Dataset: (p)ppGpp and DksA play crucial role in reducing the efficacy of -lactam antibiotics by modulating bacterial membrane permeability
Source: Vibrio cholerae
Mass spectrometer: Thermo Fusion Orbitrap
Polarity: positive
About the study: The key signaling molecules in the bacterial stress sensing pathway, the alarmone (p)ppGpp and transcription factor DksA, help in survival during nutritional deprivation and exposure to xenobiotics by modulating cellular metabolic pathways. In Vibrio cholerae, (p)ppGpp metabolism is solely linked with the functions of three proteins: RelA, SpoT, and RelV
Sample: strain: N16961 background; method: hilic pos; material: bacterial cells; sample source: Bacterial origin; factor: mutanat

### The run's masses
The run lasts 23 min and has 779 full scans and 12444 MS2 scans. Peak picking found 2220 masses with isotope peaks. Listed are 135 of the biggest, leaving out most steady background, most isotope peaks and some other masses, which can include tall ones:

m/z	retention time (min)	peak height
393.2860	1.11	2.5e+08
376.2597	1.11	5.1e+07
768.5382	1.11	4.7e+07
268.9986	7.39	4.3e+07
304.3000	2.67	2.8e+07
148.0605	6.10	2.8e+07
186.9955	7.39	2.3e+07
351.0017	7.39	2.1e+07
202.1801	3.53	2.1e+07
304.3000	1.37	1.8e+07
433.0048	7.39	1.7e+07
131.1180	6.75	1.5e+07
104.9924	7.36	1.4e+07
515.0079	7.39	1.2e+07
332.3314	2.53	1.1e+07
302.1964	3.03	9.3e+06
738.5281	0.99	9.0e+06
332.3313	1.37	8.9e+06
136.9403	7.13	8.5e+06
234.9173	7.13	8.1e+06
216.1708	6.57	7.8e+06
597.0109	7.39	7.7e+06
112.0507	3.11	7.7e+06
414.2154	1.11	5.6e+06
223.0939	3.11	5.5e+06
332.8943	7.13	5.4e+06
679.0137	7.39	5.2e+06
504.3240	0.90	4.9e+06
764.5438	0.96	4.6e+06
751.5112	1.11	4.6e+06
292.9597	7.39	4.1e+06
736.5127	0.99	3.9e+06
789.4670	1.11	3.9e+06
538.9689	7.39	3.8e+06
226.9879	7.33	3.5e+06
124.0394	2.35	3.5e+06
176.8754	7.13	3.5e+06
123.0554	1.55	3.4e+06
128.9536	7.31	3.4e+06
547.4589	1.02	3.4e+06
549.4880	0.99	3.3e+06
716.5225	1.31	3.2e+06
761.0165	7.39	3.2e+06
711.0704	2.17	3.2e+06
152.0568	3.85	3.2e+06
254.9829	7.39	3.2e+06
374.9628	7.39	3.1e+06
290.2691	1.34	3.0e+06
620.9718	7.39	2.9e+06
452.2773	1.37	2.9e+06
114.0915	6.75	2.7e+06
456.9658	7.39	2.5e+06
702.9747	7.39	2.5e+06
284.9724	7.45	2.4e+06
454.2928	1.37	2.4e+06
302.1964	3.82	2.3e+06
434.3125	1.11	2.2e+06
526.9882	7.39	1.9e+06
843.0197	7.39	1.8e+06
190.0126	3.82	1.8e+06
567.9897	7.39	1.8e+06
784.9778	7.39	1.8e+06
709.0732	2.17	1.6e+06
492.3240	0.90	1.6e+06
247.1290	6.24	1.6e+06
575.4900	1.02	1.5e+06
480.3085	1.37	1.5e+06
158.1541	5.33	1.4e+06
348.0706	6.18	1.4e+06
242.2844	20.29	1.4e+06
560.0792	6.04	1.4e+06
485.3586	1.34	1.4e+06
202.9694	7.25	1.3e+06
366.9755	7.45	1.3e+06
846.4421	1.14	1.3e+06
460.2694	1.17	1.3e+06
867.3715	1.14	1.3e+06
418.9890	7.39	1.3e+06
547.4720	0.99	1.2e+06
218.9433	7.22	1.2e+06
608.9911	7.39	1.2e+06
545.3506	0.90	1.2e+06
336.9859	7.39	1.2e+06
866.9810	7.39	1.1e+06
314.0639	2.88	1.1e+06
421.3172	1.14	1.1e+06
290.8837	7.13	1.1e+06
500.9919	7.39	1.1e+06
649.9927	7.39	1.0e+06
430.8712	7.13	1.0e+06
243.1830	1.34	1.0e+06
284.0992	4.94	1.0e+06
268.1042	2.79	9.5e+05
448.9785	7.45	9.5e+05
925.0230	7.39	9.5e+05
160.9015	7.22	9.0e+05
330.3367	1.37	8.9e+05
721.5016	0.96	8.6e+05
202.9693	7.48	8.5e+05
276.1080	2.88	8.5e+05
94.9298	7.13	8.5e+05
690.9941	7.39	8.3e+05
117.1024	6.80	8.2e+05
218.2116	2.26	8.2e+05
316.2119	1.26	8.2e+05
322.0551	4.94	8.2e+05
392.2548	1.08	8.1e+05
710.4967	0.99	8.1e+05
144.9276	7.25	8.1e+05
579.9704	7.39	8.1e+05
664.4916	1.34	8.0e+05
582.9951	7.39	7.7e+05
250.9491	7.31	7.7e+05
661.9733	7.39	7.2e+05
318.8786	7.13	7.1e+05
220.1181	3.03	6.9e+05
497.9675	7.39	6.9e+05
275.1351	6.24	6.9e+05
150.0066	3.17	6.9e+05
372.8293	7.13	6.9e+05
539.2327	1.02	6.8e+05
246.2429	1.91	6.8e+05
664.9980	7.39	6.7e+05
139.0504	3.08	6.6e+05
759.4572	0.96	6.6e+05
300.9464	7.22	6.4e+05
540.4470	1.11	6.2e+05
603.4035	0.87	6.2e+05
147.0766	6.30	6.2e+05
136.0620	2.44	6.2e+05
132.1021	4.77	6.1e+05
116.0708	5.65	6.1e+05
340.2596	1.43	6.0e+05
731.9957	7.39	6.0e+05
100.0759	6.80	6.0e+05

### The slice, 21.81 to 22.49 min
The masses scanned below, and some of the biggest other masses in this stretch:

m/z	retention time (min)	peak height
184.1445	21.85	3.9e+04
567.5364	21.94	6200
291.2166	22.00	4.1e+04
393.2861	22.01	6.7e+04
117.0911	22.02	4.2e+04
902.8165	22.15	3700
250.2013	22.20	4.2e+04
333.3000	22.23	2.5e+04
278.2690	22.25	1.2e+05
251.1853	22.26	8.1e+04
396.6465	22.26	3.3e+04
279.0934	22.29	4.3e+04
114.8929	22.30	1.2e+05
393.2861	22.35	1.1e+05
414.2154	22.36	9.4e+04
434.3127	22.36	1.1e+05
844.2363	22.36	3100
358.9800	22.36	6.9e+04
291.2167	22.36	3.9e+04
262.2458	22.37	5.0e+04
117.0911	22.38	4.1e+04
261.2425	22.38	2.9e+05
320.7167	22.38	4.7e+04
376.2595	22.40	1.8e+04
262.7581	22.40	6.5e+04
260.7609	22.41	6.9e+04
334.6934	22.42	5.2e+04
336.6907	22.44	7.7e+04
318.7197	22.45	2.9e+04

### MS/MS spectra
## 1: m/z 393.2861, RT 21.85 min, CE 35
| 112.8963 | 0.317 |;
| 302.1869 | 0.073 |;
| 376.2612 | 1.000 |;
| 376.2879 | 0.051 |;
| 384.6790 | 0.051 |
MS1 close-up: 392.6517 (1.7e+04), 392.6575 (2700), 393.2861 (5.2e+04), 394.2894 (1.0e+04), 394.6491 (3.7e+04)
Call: Ion formula probably C21H37N4O3+. A better scan would help confirm this. Estimated probability 0.72.
Fragment ions: 376.2612 C21H34N3O3+ loss of NH3

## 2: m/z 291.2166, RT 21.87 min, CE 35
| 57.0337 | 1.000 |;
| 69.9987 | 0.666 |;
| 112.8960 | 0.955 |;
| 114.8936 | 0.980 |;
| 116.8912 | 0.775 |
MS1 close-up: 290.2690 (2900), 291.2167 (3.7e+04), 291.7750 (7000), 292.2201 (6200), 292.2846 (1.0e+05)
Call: Ion formula probably C15H31O5+. A better scan would help confirm this. Much of the strong signal is not assigned to this ion.

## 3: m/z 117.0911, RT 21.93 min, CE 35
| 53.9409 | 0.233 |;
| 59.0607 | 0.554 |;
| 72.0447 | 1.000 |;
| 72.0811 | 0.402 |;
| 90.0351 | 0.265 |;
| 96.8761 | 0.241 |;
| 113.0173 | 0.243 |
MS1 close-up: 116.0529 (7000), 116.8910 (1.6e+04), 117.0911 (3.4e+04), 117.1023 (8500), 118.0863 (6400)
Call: Ion formula probably C6H13O2+. May be an in-source fragment. Much of the strong signal is not assigned to this ion.

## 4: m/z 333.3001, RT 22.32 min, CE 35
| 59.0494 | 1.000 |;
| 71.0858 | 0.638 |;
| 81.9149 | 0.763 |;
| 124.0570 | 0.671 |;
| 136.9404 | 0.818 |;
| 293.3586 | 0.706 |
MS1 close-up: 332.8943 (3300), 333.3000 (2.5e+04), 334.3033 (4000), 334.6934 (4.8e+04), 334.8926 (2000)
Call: Ion formula probably C19H41O4+. A better scan would help confirm this. Much of the strong signal is not assigned to this ion.

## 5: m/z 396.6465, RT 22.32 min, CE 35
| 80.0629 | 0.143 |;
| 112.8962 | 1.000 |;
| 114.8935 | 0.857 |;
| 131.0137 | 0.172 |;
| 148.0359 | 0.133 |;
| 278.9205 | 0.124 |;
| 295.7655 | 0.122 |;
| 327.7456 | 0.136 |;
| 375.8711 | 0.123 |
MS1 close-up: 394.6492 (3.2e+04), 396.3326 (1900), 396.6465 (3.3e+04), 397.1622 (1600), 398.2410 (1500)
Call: Likely inorganic or metal-containing ion. Estimated probability 0.65.

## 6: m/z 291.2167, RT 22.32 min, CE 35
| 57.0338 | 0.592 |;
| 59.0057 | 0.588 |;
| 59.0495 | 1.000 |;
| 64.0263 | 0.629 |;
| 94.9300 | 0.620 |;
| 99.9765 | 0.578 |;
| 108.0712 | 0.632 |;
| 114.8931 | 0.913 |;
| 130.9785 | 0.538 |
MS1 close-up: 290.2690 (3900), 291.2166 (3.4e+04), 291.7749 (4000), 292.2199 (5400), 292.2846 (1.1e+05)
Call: Ion formula probably C15H31O5+. Much of the strong signal is not assigned to this ion.

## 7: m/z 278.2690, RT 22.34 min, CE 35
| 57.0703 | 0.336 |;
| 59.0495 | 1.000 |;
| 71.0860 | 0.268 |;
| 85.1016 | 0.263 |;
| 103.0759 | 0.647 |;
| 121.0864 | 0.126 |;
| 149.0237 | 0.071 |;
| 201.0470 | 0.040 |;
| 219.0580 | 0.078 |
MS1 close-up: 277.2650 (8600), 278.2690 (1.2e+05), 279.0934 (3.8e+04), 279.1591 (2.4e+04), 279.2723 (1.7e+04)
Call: [M+NH4]+ of C15H32O3; a weak lead is 1-[2-(2-methoxyethoxy)ethoxy]decane, CCCCCCCCCCOCCOCCOC or something close to it. Estimated probability 0.52. Class: Organooxygen compounds.
Fragment ions: 121.0864 C5H13O3+; 103.0759 C5H11O2+; 85.1016 C6H13+; 71.0860 C5H11+; 59.0495 C3H7O+; 57.0703 C4H9+

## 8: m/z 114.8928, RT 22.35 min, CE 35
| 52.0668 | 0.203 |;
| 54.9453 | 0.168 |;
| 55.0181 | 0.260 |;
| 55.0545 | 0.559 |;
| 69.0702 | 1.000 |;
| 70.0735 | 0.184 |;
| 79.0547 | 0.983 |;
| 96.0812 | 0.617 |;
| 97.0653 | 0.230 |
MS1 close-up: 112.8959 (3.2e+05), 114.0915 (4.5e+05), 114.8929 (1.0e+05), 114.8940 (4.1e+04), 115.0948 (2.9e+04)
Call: No annotation.

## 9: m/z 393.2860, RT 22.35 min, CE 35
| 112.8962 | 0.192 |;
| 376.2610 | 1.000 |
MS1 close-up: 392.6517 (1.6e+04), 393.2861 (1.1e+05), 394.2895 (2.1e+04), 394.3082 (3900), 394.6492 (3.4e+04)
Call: [M+NH4]+ of C21H33N3O3; a weak lead is CC(C)(C)C(=O)Nc1cc(NC(=O)C(C)(C)C)cc(NC(=O)C(C)(C)C)c1 or something close to it. Estimated probability 0.51.
Possible structures for C21H33N3O3 [M+NH4]+ (probability): CC(C)(C)C(=O)Nc1cc(NC(=O)C(C)(C)C)cc(NC(=O)C(C)(C)C)c1 (43%); none of these (57%)
Fragment ions: 376.2610 C21H34N3O3+ loss of NH3

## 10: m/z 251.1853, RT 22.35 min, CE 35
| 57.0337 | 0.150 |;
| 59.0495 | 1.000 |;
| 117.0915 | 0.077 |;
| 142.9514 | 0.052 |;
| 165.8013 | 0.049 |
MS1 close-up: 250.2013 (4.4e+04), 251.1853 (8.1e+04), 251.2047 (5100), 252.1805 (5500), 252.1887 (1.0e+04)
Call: Tentatively Tetrapropylene glycol, CC(O)COC(C)COC(C)COC(C)CO (C12H26O5, [M+H]+). Estimated probability 0.53.
Possible structures for C12H26O5 [M+H]+ (probability): Tetrapropylene glycol, CC(O)COC(C)COC(C)COC(C)CO (53%); CC(O)COC(C)COCC(C)OCC(C)O (6%); 1-[2-[2-(2-hydroxypropoxy)propoxy]propoxy]propan-2-ol, CC(O)COCC(C)OCC(C)OCC(C)O (5%); CC(O)COCC(C)OC(C)COCC(C)O (5%); 3-[3-[3-(3-hydroxypropoxy)propoxy]propoxy]propan-1-ol, OCCCOCCCOCCCOCCCO (5%); none of these (26%)
Fragment ions: 117.0915 C6H13O2+; 59.0495 C3H7O+; 57.0337 C3H5O+

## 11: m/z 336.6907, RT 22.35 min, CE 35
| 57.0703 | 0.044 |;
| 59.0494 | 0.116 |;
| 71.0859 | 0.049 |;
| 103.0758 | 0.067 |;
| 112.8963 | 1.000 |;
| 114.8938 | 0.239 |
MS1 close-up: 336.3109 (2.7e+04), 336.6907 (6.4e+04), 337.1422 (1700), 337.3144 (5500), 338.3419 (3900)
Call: Likely inorganic or metal-containing ion. Estimated probability 0.80.

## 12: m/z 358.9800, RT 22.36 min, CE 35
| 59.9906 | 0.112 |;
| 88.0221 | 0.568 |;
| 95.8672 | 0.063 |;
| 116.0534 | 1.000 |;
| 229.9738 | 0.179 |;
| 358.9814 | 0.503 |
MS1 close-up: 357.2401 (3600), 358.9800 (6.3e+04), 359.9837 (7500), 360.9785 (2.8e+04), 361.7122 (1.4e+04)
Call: Reads as aluminium adduct ion (AlC15H8O7S+). Estimated probability 0.62.

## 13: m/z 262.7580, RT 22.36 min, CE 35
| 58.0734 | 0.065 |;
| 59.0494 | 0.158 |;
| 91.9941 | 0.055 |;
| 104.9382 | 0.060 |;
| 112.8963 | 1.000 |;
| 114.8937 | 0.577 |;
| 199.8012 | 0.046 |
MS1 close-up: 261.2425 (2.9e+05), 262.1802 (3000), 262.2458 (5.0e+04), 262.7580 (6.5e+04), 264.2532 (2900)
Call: Likely inorganic or metal-containing ion. A better scan would help confirm this. Estimated probability 0.78.

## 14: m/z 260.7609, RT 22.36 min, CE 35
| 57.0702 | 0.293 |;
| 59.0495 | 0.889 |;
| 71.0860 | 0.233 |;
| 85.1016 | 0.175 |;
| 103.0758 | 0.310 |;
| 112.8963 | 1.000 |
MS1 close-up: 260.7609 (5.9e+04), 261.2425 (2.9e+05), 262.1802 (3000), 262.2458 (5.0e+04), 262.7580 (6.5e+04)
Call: Unknown. The spectrum may be mixed.

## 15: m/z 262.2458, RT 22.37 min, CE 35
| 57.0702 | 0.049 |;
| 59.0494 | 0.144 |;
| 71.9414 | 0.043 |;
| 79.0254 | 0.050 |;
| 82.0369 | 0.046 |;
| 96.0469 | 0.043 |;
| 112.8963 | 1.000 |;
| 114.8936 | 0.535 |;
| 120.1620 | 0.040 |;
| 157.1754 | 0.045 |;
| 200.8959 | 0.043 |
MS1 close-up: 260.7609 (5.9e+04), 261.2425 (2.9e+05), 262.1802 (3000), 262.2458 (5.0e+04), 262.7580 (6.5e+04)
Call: Ion formula C15H33O3+; adduct and structure open. What was isolated is the M+1 isotope of that ion. The spectrum may be mixed.

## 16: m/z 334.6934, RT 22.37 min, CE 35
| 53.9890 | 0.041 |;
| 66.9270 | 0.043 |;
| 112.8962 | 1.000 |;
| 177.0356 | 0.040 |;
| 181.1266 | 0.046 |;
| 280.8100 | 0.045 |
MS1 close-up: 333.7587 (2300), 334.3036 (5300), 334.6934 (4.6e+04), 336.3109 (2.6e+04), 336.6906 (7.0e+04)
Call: Likely inorganic or metal-containing ion. Estimated probability 0.65.

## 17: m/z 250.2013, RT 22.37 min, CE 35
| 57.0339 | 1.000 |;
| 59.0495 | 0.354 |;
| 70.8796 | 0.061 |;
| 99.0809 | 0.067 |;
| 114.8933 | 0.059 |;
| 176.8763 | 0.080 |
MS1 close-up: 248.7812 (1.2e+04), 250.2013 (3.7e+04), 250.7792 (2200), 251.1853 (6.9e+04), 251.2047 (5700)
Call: Ion formula probably C12H28NO4+. Estimated probability 0.67.
Possible structures for C12H24O4 [M+NH4]+ (probability): C=CCOCC(C)OCC(C)OCC(C)O (31%); 2-[2-(2-prop-2-enoxypropoxy)propoxy]propan-1-ol, C=CCOC(C)COC(C)COC(C)CO (5%); none of these (64%)
Fragment ions: 99.0809 C6H11O+; 59.0495 C3H7O+; 57.0339 C3H5O+

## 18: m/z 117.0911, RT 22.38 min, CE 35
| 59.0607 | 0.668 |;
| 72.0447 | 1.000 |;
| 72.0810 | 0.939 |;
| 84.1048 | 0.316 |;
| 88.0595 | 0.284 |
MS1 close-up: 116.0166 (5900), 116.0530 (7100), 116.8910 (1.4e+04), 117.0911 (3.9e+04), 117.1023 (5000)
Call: Ion formula C6H13O2+; adduct and structure open. May be an in-source fragment. Much of the strong signal is not assigned to this ion.

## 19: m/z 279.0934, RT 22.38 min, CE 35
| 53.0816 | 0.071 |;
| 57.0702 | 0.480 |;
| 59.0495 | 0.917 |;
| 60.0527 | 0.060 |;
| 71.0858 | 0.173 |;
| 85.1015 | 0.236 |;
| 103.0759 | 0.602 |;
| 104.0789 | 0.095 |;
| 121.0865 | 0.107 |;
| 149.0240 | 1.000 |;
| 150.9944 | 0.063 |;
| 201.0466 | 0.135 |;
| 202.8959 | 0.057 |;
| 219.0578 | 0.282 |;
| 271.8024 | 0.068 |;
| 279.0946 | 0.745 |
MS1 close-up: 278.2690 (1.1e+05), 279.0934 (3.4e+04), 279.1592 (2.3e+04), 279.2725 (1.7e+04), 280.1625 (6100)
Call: Ion formula probably C18H16OP+. The spectrum may be mixed.

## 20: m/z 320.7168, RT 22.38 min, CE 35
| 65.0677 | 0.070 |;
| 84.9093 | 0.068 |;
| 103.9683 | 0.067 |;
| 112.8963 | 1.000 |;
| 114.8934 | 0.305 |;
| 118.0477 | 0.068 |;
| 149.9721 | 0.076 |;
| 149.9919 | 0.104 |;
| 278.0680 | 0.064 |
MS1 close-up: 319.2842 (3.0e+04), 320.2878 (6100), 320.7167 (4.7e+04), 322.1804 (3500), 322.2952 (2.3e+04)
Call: Likely inorganic or metal-containing ion. Estimated probability 0.80.

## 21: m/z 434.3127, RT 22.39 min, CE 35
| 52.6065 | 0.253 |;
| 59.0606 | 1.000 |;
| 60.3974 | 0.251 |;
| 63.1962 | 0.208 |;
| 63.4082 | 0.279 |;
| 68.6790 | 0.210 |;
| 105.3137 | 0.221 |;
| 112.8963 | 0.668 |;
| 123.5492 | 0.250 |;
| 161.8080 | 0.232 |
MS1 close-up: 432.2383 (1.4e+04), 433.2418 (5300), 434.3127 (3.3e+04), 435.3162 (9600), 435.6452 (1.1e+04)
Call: Ion formula probably C23H40N5O3+. Another ion of the same compound would help confirm this. Much of the strong signal is not assigned to this ion.

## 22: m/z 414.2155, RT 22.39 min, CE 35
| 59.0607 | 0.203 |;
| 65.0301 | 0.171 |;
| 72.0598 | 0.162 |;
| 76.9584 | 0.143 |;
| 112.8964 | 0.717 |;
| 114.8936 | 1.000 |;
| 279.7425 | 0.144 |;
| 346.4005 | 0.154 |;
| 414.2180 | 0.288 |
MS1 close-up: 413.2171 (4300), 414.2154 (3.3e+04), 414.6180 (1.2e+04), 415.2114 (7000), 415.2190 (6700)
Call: Ion formula probably C21H33KN3O3+. Another ion of the same compound would help confirm this. Much of the strong signal is not assigned to this ion.

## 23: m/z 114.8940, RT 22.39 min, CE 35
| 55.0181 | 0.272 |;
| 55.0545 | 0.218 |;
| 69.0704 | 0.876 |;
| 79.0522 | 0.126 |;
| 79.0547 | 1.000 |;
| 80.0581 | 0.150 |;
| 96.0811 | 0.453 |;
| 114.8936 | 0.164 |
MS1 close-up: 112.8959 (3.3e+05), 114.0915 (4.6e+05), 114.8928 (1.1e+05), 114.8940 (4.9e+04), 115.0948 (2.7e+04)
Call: Not annotated.

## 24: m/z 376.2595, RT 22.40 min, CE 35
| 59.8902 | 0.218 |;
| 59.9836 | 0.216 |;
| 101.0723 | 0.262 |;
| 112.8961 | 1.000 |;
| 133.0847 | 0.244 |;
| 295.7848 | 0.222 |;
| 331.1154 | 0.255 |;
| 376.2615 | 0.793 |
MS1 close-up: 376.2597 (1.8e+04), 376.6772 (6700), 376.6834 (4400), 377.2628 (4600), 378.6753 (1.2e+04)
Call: Ion formula probably C21H34N3O3+. Another ion of the same compound would help confirm this. Much of the strong signal is not assigned to this ion.

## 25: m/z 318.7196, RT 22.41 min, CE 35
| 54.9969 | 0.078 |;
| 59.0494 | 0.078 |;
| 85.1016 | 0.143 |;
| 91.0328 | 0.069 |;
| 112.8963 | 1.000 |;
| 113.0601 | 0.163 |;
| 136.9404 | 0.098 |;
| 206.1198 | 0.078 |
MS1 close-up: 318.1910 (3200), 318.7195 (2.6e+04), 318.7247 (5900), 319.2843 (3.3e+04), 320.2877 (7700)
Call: Likely inorganic or metal-containing ion. Estimated probability 0.80. The spectrum may be mixed.

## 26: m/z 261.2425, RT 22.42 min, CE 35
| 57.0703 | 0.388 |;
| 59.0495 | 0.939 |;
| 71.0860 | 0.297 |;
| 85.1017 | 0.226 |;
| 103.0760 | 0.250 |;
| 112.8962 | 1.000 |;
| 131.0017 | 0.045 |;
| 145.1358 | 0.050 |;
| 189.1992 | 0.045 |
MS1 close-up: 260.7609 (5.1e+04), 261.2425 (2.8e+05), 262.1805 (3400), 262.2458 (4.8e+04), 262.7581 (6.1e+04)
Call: Likely formula C15H32O3 ([M+H]+, ion C15H33O3+). Estimated probability 0.96.
Possible structures for C15H32O3 [M+H]+ (probability): 1-[2-(2-methoxyethoxy)ethoxy]decane, CCCCCCCCCCOCCOCCOC (45%); none of these (55%)
Fragment ions: 103.0760 C5H11O2+; 85.1017 C6H13+; 71.0860 C5H11+; 59.0495 C3H7O+; 57.0703 C4H9+

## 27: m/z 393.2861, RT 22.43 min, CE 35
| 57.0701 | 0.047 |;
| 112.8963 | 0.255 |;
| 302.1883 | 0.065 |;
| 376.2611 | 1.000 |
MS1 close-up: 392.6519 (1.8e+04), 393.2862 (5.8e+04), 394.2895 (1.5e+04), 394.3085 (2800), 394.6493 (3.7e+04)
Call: Ion formula probably C21H37N4O3+. A better scan would help confirm this. Estimated probability 0.84.
Fragment ions: 376.2611 C21H34N3O3+ loss of NH3; 57.0701 C4H9+

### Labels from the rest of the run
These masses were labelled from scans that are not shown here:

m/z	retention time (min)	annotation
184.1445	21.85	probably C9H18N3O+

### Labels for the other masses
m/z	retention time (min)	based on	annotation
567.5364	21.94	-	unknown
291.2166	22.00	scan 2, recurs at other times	tentatively C15H31O5+ (the spectrum may be mixed) (perhaps background, or a peak's tail)
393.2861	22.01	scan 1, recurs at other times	tentatively C21H37N4O3+ (perhaps background, or a peak's tail)
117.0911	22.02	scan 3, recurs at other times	tentatively C6H13O2+ (the spectrum may be mixed) (perhaps background, or a peak's tail)
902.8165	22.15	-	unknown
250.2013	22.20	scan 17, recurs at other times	tentatively C12H28NO4+ (perhaps background, or a peak's tail)
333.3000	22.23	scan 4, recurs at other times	tentatively C19H41O4+ (the spectrum may be mixed) (perhaps background, or a peak's tail)
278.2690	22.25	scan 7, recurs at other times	tentatively 1-[2-(2-methoxyethoxy)ethoxy]decane or an isomer, C15H32O3 [M+NH4]+, usually a lab contaminant (perhaps background, or a peak's tail)
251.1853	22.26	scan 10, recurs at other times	tentatively Tetrapropylene glycol, C12H26O5 [M+H]+, usually a lab contaminant (perhaps background, or a peak's tail)
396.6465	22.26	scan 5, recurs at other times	probably an inorganic or metal-containing ion (perhaps background, or a peak's tail)
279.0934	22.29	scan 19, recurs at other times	tentatively C18H16OP+ (the spectrum may be mixed) (perhaps background, or a peak's tail)
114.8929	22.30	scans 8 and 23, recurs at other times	unknown (perhaps background, or a peak's tail)
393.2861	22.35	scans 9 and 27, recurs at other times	tentatively CC(C)(C)C(=O)Nc1cc(NC(=O)C(C)(C)C)cc(NC(=O)C(C)(C)C)c1 or an isomer, C21H33N3O3 [M+NH4]+, usually a lab contaminant (perhaps background, or a peak's tail)
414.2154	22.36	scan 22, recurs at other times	tentatively C21H33KN3O3+ (the spectrum may be mixed) (perhaps background, or a peak's tail)
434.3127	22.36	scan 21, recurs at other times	tentatively C23H40N5O3+ (the spectrum may be mixed) (perhaps background, or a peak's tail)
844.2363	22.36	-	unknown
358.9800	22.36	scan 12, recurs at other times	probably an aluminium adduct ion (perhaps background, or a peak's tail)
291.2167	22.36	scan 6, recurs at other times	tentatively C15H31O5+ (the spectrum may be mixed) (perhaps background, or a peak's tail)
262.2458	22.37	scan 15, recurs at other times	perhaps an isotope peak of C15H33O3+ (perhaps background, or a peak's tail)
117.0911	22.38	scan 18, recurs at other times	probably C6H13O2+ (the spectrum may be mixed) (perhaps background, or a peak's tail)
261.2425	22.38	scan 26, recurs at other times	probably C15H32O3 [M+H]+ (perhaps background, or a peak's tail)
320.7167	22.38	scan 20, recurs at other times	probably an inorganic or metal-containing ion (perhaps background, or a peak's tail)
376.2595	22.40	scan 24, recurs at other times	tentatively C21H34N3O3+ (the spectrum may be mixed) (perhaps background, or a peak's tail)
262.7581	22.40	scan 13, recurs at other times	probably an inorganic or metal-containing ion (perhaps background, or a peak's tail)
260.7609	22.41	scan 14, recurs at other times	unknown (perhaps background, or a peak's tail)
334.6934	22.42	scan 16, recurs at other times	probably an inorganic or metal-containing ion (perhaps background, or a peak's tail)
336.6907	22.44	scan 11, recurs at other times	probably an inorganic or metal-containing ion (perhaps background, or a peak's tail)
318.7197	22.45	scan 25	probably an inorganic or metal-containing ion